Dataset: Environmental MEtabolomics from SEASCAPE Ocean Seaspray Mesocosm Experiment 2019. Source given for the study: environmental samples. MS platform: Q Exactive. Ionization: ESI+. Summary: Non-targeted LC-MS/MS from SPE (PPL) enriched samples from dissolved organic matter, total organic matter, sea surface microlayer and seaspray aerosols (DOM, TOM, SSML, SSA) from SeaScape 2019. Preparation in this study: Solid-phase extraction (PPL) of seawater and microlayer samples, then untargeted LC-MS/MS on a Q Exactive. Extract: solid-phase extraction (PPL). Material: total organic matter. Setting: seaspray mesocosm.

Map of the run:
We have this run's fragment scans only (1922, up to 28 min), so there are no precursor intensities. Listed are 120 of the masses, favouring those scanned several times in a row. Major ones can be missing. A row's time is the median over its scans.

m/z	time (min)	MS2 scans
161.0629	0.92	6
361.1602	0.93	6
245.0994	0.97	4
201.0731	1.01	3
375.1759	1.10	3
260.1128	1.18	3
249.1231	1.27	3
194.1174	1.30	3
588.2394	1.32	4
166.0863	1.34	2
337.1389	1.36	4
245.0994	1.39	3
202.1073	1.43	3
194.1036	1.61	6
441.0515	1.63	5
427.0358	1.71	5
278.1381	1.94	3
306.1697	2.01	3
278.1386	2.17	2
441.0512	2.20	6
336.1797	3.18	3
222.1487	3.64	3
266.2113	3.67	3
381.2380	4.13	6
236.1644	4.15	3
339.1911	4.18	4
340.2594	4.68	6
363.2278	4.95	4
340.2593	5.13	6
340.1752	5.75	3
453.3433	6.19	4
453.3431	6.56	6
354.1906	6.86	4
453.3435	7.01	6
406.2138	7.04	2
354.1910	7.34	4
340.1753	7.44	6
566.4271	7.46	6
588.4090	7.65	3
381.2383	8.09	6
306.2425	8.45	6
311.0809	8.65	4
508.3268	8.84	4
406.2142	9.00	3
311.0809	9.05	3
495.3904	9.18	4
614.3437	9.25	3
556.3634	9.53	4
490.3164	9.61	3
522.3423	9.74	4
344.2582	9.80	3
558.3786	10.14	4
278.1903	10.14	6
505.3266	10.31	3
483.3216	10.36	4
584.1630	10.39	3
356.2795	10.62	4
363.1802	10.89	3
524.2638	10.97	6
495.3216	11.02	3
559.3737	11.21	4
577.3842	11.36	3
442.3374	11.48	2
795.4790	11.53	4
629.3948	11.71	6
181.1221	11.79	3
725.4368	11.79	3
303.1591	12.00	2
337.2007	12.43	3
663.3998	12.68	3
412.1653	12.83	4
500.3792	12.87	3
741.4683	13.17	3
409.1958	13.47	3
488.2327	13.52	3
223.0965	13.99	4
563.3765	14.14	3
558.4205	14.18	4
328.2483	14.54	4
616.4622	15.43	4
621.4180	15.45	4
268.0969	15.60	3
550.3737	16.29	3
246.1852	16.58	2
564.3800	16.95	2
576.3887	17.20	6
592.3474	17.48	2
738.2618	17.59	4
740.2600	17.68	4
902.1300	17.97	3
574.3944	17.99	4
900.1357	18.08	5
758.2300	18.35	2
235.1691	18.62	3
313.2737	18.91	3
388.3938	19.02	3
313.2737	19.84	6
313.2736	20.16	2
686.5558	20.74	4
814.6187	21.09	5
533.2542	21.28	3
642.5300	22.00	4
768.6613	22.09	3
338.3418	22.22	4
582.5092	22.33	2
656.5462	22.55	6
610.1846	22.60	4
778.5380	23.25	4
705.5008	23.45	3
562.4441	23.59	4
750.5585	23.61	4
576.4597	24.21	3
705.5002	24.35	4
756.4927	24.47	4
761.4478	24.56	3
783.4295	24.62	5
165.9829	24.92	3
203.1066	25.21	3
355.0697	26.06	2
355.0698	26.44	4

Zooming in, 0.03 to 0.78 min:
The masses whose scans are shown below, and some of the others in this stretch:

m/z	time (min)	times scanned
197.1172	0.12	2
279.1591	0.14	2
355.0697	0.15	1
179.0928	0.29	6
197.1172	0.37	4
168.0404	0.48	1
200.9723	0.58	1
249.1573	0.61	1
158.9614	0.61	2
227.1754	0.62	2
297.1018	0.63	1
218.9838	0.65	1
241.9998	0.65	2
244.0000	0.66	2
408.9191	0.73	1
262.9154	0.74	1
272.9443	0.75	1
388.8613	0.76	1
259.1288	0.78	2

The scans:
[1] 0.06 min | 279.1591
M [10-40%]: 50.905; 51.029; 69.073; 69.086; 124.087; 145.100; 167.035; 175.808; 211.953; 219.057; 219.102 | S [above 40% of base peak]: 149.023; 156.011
Likely formula C16H22O4 ([M+H]+, ion C16H23O4+).

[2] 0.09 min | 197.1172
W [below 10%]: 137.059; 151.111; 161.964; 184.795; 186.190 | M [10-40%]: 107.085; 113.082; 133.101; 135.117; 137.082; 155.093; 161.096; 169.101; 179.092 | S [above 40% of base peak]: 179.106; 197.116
Likely Loliolide, CC1(C)CC(O)CC2(C)OC(=O)C=C12 or a close isomer (C11H16O3, [M+H]+).
Ranked candidates for C11H16O3 [M+H]+: Loliolide, CC1(C)CC(O)CC2(C)OC(=O)C=C12 0.44 | something else 0.56
Peaks: m/z 107.085 C8H11+ (C3H6O3 lost) | m/z 133.101 C10H13+ (CH2O2 + H2O lost) | m/z 135.117 C10H15+ (CH2O3 lost) | m/z 137.059 C8H9O2+ (C3H8O lost) | m/z 151.111 C10H15O+ (CH2O2 lost) | m/z 161.096 C11H13O+ (2 H2O lost) | m/z 179.106 C11H15O2+ (H2O lost) | m/z 197.116 precursor

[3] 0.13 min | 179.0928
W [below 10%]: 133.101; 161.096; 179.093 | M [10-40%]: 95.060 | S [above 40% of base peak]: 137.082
Likely formula C8H10N4O ([M+H]+, ion C8H11N4O+).
Peaks: m/z 95.060 C5H7N2+ (C3H4N2O lost) | m/z 137.082 C6H9N4+ (C2H2O lost) | m/z 179.093 precursor

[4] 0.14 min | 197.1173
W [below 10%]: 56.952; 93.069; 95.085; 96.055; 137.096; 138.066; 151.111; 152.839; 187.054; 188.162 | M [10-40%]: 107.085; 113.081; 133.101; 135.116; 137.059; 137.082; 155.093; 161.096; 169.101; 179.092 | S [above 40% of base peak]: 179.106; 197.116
Tentatively Loliolide, CC1(C)CC(O)CC2(C)OC(=O)C=C12 or a related isomer (C11H16O3, [M+H]+).
Ranked candidates for C11H16O3 [M+H]+: Loliolide, CC1(C)CC(O)CC2(C)OC(=O)C=C12 0.41 | something else 0.59
Peaks: m/z 93.069 C7H9+ | m/z 95.085 C7H11+ | m/z 107.085 C8H11+ (C3H6O3 lost) | m/z 133.101 C10H13+ (CH2O2 + H2O lost) | m/z 135.116 C10H15+ (CH2O3 lost) | m/z 137.059 C8H9O2+ (C3H8O lost) | m/z 137.096 C9H13O+ (C2H4O2 lost) | m/z 151.111 C10H15O+ (CH2O2 lost) | m/z 161.096 C11H13O+ (2 H2O lost) | m/z 179.106 C11H15O2+ (H2O lost) | m/z 197.116 precursor

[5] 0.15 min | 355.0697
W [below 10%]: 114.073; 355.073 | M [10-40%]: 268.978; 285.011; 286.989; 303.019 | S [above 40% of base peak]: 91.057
Reads as siloxane background ion. A better scan would help confirm this.

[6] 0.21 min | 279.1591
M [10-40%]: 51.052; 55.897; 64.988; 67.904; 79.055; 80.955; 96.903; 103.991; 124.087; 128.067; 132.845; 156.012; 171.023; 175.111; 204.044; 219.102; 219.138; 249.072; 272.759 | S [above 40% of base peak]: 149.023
Likely formula C16H22O4 ([M+H]+, ion C16H23O4+).

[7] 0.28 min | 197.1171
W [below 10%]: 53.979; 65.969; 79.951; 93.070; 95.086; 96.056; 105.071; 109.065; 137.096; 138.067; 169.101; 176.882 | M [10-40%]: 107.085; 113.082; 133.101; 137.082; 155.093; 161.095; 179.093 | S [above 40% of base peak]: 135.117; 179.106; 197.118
Tentatively Loliolide, CC1(C)CC(O)CC2(C)OC(=O)C=C12 or a related isomer (C11H16O3, [M+H]+).
Ranked candidates for C11H16O3 [M+H]+: Loliolide, CC1(C)CC(O)CC2(C)OC(=O)C=C12 0.41 | something else 0.59
Peaks: m/z 93.070 C7H9+ | m/z 95.086 C7H11+ | m/z 105.071 C8H9+ (C3H8O3 lost) | m/z 107.085 C8H11+ (C3H6O3 lost) | m/z 109.065 C7H9O+ (C4H8O2 lost) | m/z 133.101 C10H13+ (CH2O2 + H2O lost) | m/z 135.117 C10H15+ (CH2O3 lost) | m/z 137.096 C9H13O+ (C2H4O2 lost) | m/z 161.095 C11H13O+ (2 H2O lost) | m/z 179.106 C11H15O2+ (H2O lost) | m/z 197.118 precursor

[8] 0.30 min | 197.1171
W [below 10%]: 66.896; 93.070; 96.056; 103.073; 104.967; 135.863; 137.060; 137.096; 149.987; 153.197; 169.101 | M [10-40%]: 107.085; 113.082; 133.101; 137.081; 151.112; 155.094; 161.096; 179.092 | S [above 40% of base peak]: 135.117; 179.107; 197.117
Tentatively Loliolide, CC1(C)CC(O)CC2(C)OC(=O)C=C12 or a related isomer (C11H16O3, [M+H]+).
Ranked candidates for C11H16O3 [M+H]+: Loliolide, CC1(C)CC(O)CC2(C)OC(=O)C=C12 0.41 | something else 0.59
Peaks: m/z 93.070 C7H9+ | m/z 107.085 C8H11+ (C3H6O3 lost) | m/z 133.101 C10H13+ (CH2O2 + H2O lost) | m/z 135.117 C10H15+ (CH2O3 lost) | m/z 137.060 C8H9O2+ (C3H8O lost) | m/z 137.096 C9H13O+ (C2H4O2 lost) | m/z 151.112 C10H15O+ (CH2O2 lost) | m/z 161.096 C11H13O+ (2 H2O lost) | m/z 179.107 C11H15O2+ (H2O lost) | m/z 197.117 precursor

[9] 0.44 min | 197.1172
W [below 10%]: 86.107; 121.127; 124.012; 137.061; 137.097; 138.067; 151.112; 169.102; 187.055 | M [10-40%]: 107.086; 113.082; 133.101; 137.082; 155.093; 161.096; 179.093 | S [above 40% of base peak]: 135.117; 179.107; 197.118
Likely Loliolide, CC1(C)CC(O)CC2(C)OC(=O)C=C12 or a close isomer (C11H16O3, [M+H]+).
Ranked candidates for C11H16O3 [M+H]+: Loliolide, CC1(C)CC(O)CC2(C)OC(=O)C=C12 0.45 | something else 0.55
Peaks: m/z 107.086 C8H11+ (C3H6O3 lost) | m/z 133.101 C10H13+ (CH2O2 + H2O lost) | m/z 135.117 C10H15+ (CH2O3 lost) | m/z 137.061 C8H9O2+ (C3H8O lost) | m/z 137.097 C9H13O+ (C2H4O2 lost) | m/z 151.112 C10H15O+ (CH2O2 lost) | m/z 161.096 C11H13O+ (2 H2O lost) | m/z 179.107 C11H15O2+ (H2O lost) | m/z 197.118 precursor

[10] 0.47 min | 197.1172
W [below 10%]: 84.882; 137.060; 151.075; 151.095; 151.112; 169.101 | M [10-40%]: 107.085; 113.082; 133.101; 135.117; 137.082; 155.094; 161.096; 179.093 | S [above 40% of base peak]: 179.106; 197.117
Tentatively Loliolide, CC1(C)CC(O)CC2(C)OC(=O)C=C12 or a related isomer (C11H16O3, [M+H]+).
Ranked candidates for C11H16O3 [M+H]+: Loliolide, CC1(C)CC(O)CC2(C)OC(=O)C=C12 0.41 | something else 0.59
Peaks: m/z 107.085 C8H11+ (C3H6O3 lost) | m/z 133.101 C10H13+ (CH2O2 + H2O lost) | m/z 135.117 C10H15+ (CH2O3 lost) | m/z 137.060 C8H9O2+ (C3H8O lost) | m/z 151.075 C9H11O2+ (C2H6O lost) | m/z 151.112 C10H15O+ (CH2O2 lost) | m/z 161.096 C11H13O+ (2 H2O lost) | m/z 179.106 C11H15O2+ (H2O lost) | m/z 197.117 precursor

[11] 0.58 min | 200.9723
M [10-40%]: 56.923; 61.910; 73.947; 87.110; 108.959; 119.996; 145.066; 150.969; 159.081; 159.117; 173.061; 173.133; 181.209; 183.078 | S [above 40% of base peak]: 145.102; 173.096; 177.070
Reads as inorganic or metal-containing ion. A better scan would help confirm this.

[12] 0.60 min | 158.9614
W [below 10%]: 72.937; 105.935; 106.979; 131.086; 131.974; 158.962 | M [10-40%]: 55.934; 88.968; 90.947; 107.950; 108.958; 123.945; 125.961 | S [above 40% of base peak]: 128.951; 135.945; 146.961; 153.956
Reads as salt cluster ion.

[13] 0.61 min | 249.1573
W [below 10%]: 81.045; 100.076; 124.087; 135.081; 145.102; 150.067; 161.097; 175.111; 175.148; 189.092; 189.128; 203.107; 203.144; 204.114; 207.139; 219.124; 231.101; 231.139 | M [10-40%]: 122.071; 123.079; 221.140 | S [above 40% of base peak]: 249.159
The ion is C12H22N2NaO2+. This ion alone may not settle the call.

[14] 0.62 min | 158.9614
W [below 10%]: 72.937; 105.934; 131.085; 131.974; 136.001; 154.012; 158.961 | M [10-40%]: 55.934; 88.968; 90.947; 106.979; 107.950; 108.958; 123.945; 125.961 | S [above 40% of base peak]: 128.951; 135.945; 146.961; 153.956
Reads as salt cluster ion.

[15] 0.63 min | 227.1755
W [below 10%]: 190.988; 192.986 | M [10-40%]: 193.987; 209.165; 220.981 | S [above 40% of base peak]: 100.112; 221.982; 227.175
Tentatively 1,8-diazacyclotetradecane-2,7-dione, O=C1CCCCC(=O)NCCCCCCN1 (C12H22N2O2, [M+H]+). A better scan would help confirm this.
Ranked candidates for C12H22N2O2 [M+H]+: 1,8-diazacyclotetradecane-2,7-dione, O=C1CCCCC(=O)NCCCCCCN1 0.59 | something else 0.41
Peaks: m/z 100.112 C6H14N+ | m/z 209.165 C12H21N2O+ (H2O lost) | m/z 227.175 precursor

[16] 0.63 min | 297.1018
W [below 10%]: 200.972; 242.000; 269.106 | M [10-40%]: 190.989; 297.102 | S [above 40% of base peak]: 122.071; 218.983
Best ion formula, uncertain: C12H17N4O3S+. A better scan would help confirm this. Some main peaks are unassigned, so the spectrum may be mixed.

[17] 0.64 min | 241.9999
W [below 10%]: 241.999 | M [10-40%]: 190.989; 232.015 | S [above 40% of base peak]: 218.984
Reads as inorganic or metal-containing ion.

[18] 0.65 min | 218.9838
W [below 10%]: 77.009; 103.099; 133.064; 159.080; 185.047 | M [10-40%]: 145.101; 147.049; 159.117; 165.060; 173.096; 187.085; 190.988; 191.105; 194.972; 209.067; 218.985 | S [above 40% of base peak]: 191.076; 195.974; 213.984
Reads as inorganic or metal-containing ion. A better scan would help confirm this.

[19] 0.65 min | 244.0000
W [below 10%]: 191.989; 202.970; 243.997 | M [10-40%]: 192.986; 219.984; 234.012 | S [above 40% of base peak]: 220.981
Reads as inorganic or metal-containing ion.

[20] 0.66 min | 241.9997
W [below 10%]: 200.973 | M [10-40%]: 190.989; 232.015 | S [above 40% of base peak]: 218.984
Reads as inorganic or metal-containing ion.

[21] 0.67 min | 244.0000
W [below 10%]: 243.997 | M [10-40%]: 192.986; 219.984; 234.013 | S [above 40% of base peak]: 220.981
Reads as inorganic or metal-containing ion.

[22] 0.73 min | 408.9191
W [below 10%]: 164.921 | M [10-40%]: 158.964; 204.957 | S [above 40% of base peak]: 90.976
Reads as inorganic or metal-containing ion.

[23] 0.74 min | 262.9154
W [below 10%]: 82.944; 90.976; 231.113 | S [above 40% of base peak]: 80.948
Reads as inorganic or metal-containing ion.

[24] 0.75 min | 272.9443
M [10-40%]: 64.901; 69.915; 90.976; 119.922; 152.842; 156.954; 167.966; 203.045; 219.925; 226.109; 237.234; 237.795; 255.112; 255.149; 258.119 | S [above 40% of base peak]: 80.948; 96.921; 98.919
Reads as inorganic or metal-containing ion. A better scan would help confirm this.

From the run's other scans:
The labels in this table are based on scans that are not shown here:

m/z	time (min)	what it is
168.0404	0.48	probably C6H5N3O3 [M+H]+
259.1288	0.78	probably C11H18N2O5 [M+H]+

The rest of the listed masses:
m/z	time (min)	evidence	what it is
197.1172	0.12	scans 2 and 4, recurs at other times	likely Loliolide or an isomer, C11H16O3 [M+H]+ (perhaps background, or a peak's tail)
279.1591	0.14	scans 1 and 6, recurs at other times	probably C16H22O4 [M+H]+ (perhaps background, or a peak's tail)
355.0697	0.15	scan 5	probably a siloxane background ion
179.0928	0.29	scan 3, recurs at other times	probably C8H10N4O [M+H]+ (perhaps background, or a peak's tail)
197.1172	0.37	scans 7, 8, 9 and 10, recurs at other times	likely Loliolide or an isomer, C11H16O3 [M+H]+ (perhaps background, or a peak's tail)
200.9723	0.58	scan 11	probably an inorganic or metal-containing ion
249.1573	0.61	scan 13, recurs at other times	probably C12H22N2NaO2+ (perhaps background, or a peak's tail)
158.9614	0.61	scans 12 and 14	probably a salt cluster ion
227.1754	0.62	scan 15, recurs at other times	tentatively 1,8-diazacyclotetradecane-2,7-dione, C12H22N2O2 [M+H]+, usually a lab contaminant (perhaps background, or a peak's tail)
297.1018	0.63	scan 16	tentatively C12H17N4O3S+ (the spectrum may be mixed)
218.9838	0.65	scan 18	probably an inorganic or metal-containing ion
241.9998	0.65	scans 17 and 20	probably an inorganic or metal-containing ion
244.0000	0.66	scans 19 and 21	probably an inorganic or metal-containing ion
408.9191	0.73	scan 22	probably an inorganic or metal-containing ion
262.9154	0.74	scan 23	probably an inorganic or metal-containing ion
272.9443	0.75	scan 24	probably an inorganic or metal-containing ion
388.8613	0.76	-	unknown